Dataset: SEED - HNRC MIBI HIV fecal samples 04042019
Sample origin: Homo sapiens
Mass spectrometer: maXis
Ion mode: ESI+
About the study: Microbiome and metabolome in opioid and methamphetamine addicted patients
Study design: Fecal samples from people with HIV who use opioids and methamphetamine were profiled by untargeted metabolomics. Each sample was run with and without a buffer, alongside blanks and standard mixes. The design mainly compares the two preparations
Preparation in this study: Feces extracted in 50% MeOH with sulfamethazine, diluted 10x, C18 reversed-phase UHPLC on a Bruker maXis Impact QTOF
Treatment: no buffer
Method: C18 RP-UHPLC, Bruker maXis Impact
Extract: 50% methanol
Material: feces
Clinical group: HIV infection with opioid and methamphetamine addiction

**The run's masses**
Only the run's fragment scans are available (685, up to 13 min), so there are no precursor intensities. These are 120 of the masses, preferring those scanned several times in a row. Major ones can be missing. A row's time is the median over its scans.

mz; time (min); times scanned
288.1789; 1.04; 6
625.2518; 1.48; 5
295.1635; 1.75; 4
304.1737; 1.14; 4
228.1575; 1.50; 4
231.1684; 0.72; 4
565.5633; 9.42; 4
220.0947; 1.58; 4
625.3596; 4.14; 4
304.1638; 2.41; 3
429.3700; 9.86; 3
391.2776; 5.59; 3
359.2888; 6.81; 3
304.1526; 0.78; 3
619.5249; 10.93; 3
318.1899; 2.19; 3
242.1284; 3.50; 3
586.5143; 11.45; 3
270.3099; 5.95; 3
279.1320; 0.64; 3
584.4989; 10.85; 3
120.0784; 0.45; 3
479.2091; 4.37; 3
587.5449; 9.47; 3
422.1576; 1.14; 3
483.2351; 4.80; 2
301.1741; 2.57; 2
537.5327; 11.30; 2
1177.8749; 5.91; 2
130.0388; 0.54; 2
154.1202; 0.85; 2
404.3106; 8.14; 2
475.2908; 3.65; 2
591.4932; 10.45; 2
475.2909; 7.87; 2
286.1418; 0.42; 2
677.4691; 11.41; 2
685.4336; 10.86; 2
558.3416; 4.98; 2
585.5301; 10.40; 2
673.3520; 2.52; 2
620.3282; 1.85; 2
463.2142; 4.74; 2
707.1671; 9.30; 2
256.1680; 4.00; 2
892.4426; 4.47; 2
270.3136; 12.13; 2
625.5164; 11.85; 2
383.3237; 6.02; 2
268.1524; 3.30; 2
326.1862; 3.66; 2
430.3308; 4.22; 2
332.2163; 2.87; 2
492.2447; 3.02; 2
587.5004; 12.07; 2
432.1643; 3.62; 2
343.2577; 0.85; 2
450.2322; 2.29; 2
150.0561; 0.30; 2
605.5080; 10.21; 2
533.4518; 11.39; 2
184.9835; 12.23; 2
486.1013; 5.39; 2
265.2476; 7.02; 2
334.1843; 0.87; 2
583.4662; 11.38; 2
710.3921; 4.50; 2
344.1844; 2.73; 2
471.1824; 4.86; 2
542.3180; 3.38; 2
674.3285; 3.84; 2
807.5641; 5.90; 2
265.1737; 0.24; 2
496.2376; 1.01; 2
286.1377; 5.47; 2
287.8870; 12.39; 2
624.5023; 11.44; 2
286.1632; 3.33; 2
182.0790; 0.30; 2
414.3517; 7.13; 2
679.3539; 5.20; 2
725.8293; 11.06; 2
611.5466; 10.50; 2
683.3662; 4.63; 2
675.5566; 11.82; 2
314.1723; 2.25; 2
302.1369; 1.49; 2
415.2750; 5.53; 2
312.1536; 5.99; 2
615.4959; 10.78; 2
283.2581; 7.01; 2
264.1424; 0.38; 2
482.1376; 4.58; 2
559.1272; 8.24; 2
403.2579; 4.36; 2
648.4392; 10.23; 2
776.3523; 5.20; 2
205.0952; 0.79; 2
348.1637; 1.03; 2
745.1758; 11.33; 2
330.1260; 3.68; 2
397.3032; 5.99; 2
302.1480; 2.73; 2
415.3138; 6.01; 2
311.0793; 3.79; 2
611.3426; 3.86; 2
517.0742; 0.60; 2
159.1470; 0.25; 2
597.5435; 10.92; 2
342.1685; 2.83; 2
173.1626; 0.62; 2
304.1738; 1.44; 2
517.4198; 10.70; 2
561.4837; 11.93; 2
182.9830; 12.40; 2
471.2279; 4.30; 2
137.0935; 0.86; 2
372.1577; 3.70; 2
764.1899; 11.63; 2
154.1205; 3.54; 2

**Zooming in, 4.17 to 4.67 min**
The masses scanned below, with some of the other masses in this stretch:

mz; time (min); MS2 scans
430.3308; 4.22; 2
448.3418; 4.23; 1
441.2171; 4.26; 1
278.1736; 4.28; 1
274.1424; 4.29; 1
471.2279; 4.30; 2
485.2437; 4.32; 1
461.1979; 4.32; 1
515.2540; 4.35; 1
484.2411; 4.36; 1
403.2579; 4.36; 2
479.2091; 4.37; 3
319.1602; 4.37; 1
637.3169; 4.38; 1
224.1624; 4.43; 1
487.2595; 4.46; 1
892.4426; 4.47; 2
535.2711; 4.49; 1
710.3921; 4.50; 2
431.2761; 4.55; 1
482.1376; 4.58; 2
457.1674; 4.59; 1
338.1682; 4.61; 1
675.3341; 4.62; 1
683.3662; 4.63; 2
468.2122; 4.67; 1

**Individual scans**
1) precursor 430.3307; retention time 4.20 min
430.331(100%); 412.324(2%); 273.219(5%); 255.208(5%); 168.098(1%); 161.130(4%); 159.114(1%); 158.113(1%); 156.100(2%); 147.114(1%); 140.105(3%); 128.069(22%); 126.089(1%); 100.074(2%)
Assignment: C27H44NO3+; most likely C27H43NO3 as [M+H]+. No structure assigned. Estimated probability 0.85. Class: Steroids and steroid derivatives.
Annotated peaks: 100.074 = C5H10NO+; 126.089 = C7H12NO+; 128.069 = C6H10NO2+; 140.105 = C8H14NO+; 156.100 = C8H14NO2+; 159.114 = C12H15+; 161.130 = C12H17+; 255.208 = C19H27+; 273.219 = C19H29O+; 430.331 = C27H44NO3+ (precursor)

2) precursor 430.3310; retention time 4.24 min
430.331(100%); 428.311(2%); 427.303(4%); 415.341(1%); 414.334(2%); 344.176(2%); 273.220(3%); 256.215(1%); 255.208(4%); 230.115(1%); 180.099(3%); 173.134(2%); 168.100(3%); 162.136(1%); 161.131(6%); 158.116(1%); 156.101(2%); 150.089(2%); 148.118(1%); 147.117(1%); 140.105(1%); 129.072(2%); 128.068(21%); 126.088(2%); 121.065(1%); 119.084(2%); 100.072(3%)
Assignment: C27H44NO3+; most likely C27H43NO3 as [M+H]+. No structure assigned. Estimated probability 0.87.
Annotated peaks: 119.084 = C9H11+; 121.065 = C8H9O+; 128.068 = C6H10NO2+; 140.105 = C8H14NO+; 147.117 = C11H15+; 150.089 = C9H12NO+; 156.101 = C8H14NO2+; 158.116 = C8H16NO2+; 161.131 = C12H17+; 168.100 = C9H14NO2+; 180.099 = C10H14NO2+; 230.115 = C14H16NO2+; 255.208 = C19H27+; 273.220 = C19H29O+; 430.331 = C27H44NO3+ (precursor)

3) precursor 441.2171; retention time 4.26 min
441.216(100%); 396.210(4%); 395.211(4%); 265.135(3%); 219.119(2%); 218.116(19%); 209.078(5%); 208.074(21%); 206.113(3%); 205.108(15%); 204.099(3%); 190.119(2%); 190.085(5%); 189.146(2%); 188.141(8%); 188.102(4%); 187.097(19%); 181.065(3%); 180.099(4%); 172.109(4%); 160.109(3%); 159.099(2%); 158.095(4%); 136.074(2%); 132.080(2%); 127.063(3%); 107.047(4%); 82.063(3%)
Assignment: C28H29N2O3+; most likely C28H28N2O3 as [M+H]+. No structure assigned. Estimated probability 0.85.
Annotated peaks: 107.047 = C7H7O+; 132.080 = C9H10N+; 136.074 = C8H10NO+; 158.095 = C11H12N+; 159.099 = C8H15O3+; 180.099 = C10H14NO2+; 181.065 = C13H9O+; 188.141 = C13H18N+; 190.085 = C11H12NO2+; 204.099 = C12H14NO2+; 208.074 = C14H10NO+; 218.116 = C13H16NO2+; 395.211 = C27H27N2O+ (CH2O2 lost); 441.216 = C28H29N2O3+ (precursor)

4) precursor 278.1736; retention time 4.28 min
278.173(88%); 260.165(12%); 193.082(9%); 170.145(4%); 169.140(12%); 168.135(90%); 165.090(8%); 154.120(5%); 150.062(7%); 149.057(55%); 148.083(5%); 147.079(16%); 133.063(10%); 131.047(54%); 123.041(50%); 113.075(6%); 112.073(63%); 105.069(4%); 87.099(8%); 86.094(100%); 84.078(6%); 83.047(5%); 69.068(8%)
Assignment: Likely O=C(CCCCc1ccc(O)c(O)c1)N1CCCCC1 (C16H23NO3, [M+H]+). Estimated probability 0.75. Class: Piperidines.
Annotated peaks: 69.068 = C5H9+; 83.047 = C5H7O+; 86.094 = C5H12N+ (piece *N1CCCCC1); 105.069 = C8H9+; 131.047 = C9H7O+; 133.063 = C9H9O+; 147.079 = C10H11O+; 149.057 = C9H9O2+; 154.120 = C9H16NO+ (piece *CCCC(=O)N1CCCCC1); 165.090 = C10H13O2+ (piece *CCCCc1ccc(O)c(O)c1); 193.082 = C11H13O3+ (piece *C(=O)CCCCc1ccc(O)c(O)c1); 260.165 = C16H22NO2+ (H2O lost); 278.173 = C16H24NO3+ (precursor)
Candidates for C16H23NO3 [M+H]+, with the chance of each: O=C(CCCCc1ccc(O)c(O)c1)N1CCCCC1 75%; none of these 25%

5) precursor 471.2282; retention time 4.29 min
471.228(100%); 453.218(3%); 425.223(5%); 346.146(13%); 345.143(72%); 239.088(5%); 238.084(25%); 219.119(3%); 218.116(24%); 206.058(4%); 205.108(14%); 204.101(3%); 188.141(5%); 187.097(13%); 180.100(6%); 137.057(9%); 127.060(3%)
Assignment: Tentative composition C29H31N2O4+. Estimated probability 0.63.
Annotated peaks: 137.057 = C8H9O2+; 180.100 = C10H14NO2+; 188.141 = C13H18N+; 204.101 = C12H14NO2+; 206.058 = C14H8NO+; 218.116 = C13H16NO2+; 238.084 = C15H12NO2+; 345.143 = C23H21O3+; 425.223 = C28H29N2O2+ (CH2O2 lost); 453.218 = C29H29N2O3+ (H2O lost); 471.228 = C29H31N2O4+ (precursor)

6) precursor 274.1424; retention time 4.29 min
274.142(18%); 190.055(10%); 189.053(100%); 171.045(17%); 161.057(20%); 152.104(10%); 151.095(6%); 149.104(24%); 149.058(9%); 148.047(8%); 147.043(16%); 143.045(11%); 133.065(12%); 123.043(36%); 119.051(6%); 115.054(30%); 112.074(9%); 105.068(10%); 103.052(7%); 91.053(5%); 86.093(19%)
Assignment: [M+H]+ of C16H19NO3; best candidate, uncertain: O=C(C=CC=Cc1ccc(O)c(O)c1)N1CCCCC1. Estimated probability 0.64.
Annotated peaks: 91.053 = C7H7+; 105.068 = C8H9+; 112.074 = C6H10NO+; 115.054 = C9H7+; 123.043 = C7H7O2+; 133.065 = C9H9O+; 147.043 = C9H7O2+; 149.058 = C9H9O2+; 152.104 = C9H14NO+; 161.057 = C10H9O2+; 189.053 = C11H9O3+ (C5H11N lost); 274.142 = C16H20NO3+ (precursor)
Candidates for C16H19NO3 [M+H]+, with the chance of each: O=C(C=CC=Cc1ccc(O)c(O)c1)N1CCCCC1 64%; O=C(C=CC=Cc1cccc(O)c1O)N1CCCCC1 (in silico) 3%; none of these 33%

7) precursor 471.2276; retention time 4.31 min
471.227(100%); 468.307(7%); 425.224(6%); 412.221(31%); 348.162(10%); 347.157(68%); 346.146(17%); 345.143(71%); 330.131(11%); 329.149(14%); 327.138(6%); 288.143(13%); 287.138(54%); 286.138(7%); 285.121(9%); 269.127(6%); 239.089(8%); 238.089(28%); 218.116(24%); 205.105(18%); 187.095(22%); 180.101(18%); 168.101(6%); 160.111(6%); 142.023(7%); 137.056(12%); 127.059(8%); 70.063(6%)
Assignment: By mass alone: 160.111 C11H14N+, 70.063 C4H8N+.

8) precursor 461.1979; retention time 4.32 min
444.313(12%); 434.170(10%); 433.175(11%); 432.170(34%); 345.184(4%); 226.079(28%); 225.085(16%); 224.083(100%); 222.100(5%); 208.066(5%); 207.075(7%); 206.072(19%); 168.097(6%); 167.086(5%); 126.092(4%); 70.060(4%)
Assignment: Composition C28H30ClN2O2+; not identified further. This ion alone may not settle the call. Estimated probability 0.92.
Annotated peaks: 126.092 = C7H12NO+; 167.086 = C13H11+; 206.072 = C12H13ClN+; 222.100 = C13H17ClN+; 224.083 = C12H15ClNO+; 345.184 = C24H25O2+; 432.170 = C27H27ClNO2+ (CH3N lost)

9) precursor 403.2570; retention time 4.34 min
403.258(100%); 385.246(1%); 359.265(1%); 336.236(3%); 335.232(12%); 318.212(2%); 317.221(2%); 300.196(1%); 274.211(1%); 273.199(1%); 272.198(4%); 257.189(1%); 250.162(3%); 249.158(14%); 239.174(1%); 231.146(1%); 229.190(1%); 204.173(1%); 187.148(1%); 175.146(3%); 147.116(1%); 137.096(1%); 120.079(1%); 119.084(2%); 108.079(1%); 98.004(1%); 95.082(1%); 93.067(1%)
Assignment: Likely Mandelicacidbenzylester, CC(C)(NC(=O)C1CCC2C3CCC4NC(=O)C=CC4(C)C3CCC12C)C(=O)O (C23H34N2O4, [M+H]+). This scan alone may not settle the call. Estimated probability 0.72.
Annotated peaks: 93.067 = C7H9+; 108.079 = C7H10N+; 119.084 = C9H11+; 120.079 = C8H10N+; 137.096 = C9H13O+; 147.116 = C11H15+; 175.146 = C13H19+; 187.148 = C14H19+; 204.173 = C14H22N+; 229.190 = C12H25N2O2+; 231.146 = C14H19N2O+; 239.174 = C13H23N2O2+; 249.158 = C14H21N2O2+; 257.189 = C18H25O+; 272.198 = C18H26NO+ (piece *C1CCC2C3CCC4NC(=O)C=CC4(C)C3CCC12C); 300.196 = C19H26NO2+ (piece *C(=O)C1CCC2C3CCC4NC(=O)C=CC4(C)C3CCC12C); 317.221 = C19H29N2O2+ (piece *NC(=O)C1CCC2C3CCC4NC(=O)C=CC4(C)C3CCC12C); 335.232 = C19H31N2O3+ (C4H4O lost); 359.265 = C22H35N2O2+ (CO2 lost); 385.246 = C23H33N2O3+ (H2O lost); 403.258 = C23H35N2O4+ (precursor)
Candidates for C23H34N2O4 [M+H]+, with the chance of each: Mandelicacidbenzylester, CC(C)(NC(=O)C1CCC2C3CCC4NC(=O)C=CC4(C)C3CCC12C)C(=O)O 72%; none of these 28%

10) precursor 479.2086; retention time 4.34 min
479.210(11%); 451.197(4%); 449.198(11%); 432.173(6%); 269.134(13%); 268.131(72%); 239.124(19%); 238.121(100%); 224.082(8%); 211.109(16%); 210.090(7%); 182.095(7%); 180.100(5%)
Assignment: C28H32ClN2O3+; most likely C28H31ClN2O3 as [M+H]+. No structure assigned. Estimated probability 0.99. Class: Benzene and substituted derivatives.
Annotated peaks: 180.100 = C10H14NO2+; 224.082 = C12H15ClNO+; 268.131 = C17H18NO2+; 432.173 = C27H27ClNO2+ (CH5NO lost); 449.198 = C27H30ClN2O2+ (CH2O lost); 479.210 = C28H32ClN2O3+ (precursor)

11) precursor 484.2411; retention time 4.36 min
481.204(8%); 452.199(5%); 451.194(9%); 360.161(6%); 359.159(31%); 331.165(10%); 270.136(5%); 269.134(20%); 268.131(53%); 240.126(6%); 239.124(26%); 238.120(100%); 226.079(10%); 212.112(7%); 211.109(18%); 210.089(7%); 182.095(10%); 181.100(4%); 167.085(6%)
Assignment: Composition C26H34N3O6+; not identified further. Estimated probability 0.95. Class: Tetrapyrroles and derivatives. This scan alone may not settle the call.
Annotated peaks: 167.085 = C13H11+; 181.100 = C14H13+; 182.095 = C13H12N+; 210.089 = C14H12NO+; 211.109 = C15H15O+; 226.079 = C9H12N3O4+; 238.120 = C16H16NO+; 268.131 = C17H18NO2+

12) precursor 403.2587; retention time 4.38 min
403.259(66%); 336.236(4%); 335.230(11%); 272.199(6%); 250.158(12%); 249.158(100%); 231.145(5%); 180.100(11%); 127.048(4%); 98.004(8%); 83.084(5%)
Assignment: Likely Mandelicacidbenzylester, CC(C)(NC(=O)C1CCC2C3CCC4NC(=O)C=CC4(C)C3CCC12C)C(=O)O (C23H34N2O4, [M+H]+). This scan alone may not settle the call. Estimated probability 0.71.
Annotated peaks: 83.084 = C6H11+; 127.048 = C5H7N2O2+; 180.100 = C10H14NO2+; 249.158 = C14H21N2O2+; 272.199 = C18H26NO+ (piece *C1CCC2C3CCC4NC(=O)C=CC4(C)C3CCC12C); 335.230 = C19H31N2O3+ (C4H4O lost); 403.259 = C23H35N2O4+ (precursor)
Candidates for C23H34N2O4 [M+H]+, with the chance of each: Mandelicacidbenzylester, CC(C)(NC(=O)C1CCC2C3CCC4NC(=O)C=CC4(C)C3CCC12C)C(=O)O 71%; none of these 29%

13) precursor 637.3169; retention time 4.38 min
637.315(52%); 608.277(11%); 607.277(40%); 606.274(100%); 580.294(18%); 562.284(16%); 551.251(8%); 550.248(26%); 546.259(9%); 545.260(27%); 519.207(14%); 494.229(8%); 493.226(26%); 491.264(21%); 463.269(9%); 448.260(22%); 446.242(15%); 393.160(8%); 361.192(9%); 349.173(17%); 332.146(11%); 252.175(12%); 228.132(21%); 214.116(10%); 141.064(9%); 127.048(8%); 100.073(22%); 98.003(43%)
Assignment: Likely CNC(=O)NC(CCN1CCOCC1)C(=O)NC(CCC(Cc1ccccc1)NC(=O)OCc1cncs1)Cc1ccccc1 (C33H44N6O5S, [M+H]+). Estimated probability 0.79.
Annotated peaks: 98.003 = C4H4NS+ (piece *Cc1cncs1); 214.116 = C9H16N3O3+; 228.132 = C10H18N3O3+ (piece *C(=O)C(CCN1CCOCC1)NC(=O)NC); 519.207 = C28H31N4O4S+; 550.248 = C29H36N5O4S+ (C4H9NO lost); 580.294 = C31H42N5O4S+ (C2H3NO lost); 606.274 = C32H40N5O5S+ (CH5N lost); 637.315 = C33H45N6O5S+ (precursor)
Candidates for C33H44N6O5S [M+H]+, with the chance of each: CNC(=O)NC(CCN1CCOCC1)C(=O)NC(CCC(Cc1ccccc1)NC(=O)OCc1cncs1)Cc1ccccc1 79%; none of these 21%

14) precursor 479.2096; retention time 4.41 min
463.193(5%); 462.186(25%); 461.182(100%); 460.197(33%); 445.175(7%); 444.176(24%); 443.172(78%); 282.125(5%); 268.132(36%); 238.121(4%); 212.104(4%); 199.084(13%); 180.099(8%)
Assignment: Tentative composition C28H32ClN2O3+. This scan alone may not settle the call. Much of the strong signal is not assigned to this ion.

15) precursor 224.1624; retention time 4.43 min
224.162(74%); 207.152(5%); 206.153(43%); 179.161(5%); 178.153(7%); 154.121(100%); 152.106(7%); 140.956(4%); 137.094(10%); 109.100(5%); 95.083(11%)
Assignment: C13H22NO2+; most likely C13H21NO2 as [M+H]+. No structure assigned. Estimated probability 0.96. Class: Azaspirodecane derivatives.
Annotated peaks: 95.083 = C7H11+; 109.100 = C8H13+; 137.094 = C9H13O+ (C4H9NO lost); 152.106 = C9H14NO+ (C4H8O lost); 154.121 = C9H16NO+ (C4H6O lost); 206.153 = C13H20NO+ (H2O lost); 224.162 = C13H22NO2+ (precursor)

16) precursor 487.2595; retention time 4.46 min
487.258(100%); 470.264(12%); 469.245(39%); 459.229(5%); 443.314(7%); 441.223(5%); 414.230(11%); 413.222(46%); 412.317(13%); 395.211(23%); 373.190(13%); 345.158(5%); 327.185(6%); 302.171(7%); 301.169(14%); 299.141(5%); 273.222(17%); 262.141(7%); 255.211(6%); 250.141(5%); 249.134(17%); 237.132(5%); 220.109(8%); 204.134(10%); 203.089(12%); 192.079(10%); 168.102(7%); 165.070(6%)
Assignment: Losses from the precursor: H2O to 469.245, C2H4 to 459.229. Ranked ion formulas (unconfirmed): C27H39N2O4S+ 0.33.

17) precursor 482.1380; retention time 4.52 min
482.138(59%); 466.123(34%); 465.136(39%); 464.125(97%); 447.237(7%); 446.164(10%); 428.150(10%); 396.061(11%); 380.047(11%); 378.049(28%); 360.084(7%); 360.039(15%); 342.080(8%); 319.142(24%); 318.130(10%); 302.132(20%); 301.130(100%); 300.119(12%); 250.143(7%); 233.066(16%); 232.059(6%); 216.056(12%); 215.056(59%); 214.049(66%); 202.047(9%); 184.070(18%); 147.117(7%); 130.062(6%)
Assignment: Losses from the precursor: H2O to 464.125, HCl to 446.164. Ranked ion formulas (unconfirmed): C20H24N3O11+ 0.49; C26H22F2NO6+ 0.09.

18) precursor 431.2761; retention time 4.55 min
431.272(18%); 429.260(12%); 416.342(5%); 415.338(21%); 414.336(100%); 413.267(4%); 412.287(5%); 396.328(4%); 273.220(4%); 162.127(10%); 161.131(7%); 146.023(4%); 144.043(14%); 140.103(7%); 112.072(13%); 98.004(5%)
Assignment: Composition C24H40NaO5+; not identified further. This scan alone may not settle the call. Much of the strong signal is not assigned to this ion.

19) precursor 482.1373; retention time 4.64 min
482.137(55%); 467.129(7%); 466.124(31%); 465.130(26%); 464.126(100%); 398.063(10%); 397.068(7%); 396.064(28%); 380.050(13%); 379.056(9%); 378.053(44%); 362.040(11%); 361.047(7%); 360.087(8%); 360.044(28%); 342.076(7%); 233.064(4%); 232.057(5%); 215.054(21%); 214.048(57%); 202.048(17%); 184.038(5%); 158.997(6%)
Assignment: Losses from the precursor: H2O to 464.126. Ranked ion formulas (unconfirmed): C23H25NNaO9+ 0.49; C18H29NO12P+ 0.22; C20H24N3O11+ 0.20.

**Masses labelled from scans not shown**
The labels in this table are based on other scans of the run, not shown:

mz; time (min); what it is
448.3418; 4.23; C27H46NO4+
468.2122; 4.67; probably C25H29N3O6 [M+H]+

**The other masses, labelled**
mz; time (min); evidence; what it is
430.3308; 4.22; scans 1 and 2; probably C27H43NO3 [M+H]+
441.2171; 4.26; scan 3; probably C28H28N2O3 [M+H]+
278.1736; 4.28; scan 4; likely O=C(CCCCc1ccc(O)c(O)c1)N1CCCCC1, C16H23NO3 [M+H]+
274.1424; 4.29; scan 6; tentatively O=C(C=CC=Cc1ccc(O)c(O)c1)N1CCCCC1, C16H19NO3 [M+H]+
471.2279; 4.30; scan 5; tentatively C29H31N2O4+
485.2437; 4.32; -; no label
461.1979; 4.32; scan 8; probably C28H30ClN2O2+
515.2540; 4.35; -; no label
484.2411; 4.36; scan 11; probably C26H34N3O6+
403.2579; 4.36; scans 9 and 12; likely Mandelicacidbenzylester, C23H34N2O4 [M+H]+
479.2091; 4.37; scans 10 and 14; probably C28H31ClN2O3 [M+H]+
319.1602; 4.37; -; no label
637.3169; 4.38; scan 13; likely CNC(=O)NC(CCN1CCOCC1)C(=O)NC(CCC(Cc1ccccc1)NC(=O)OCc1cncs1)Cc1ccccc1, C33H44N6O5S [M+H]+
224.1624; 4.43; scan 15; probably C13H21NO2 [M+H]+
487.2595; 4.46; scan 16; no label
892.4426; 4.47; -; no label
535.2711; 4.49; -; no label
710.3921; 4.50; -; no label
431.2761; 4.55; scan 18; probably C24H40NaO5+ (the spectrum may be mixed)
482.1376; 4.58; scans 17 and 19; no label
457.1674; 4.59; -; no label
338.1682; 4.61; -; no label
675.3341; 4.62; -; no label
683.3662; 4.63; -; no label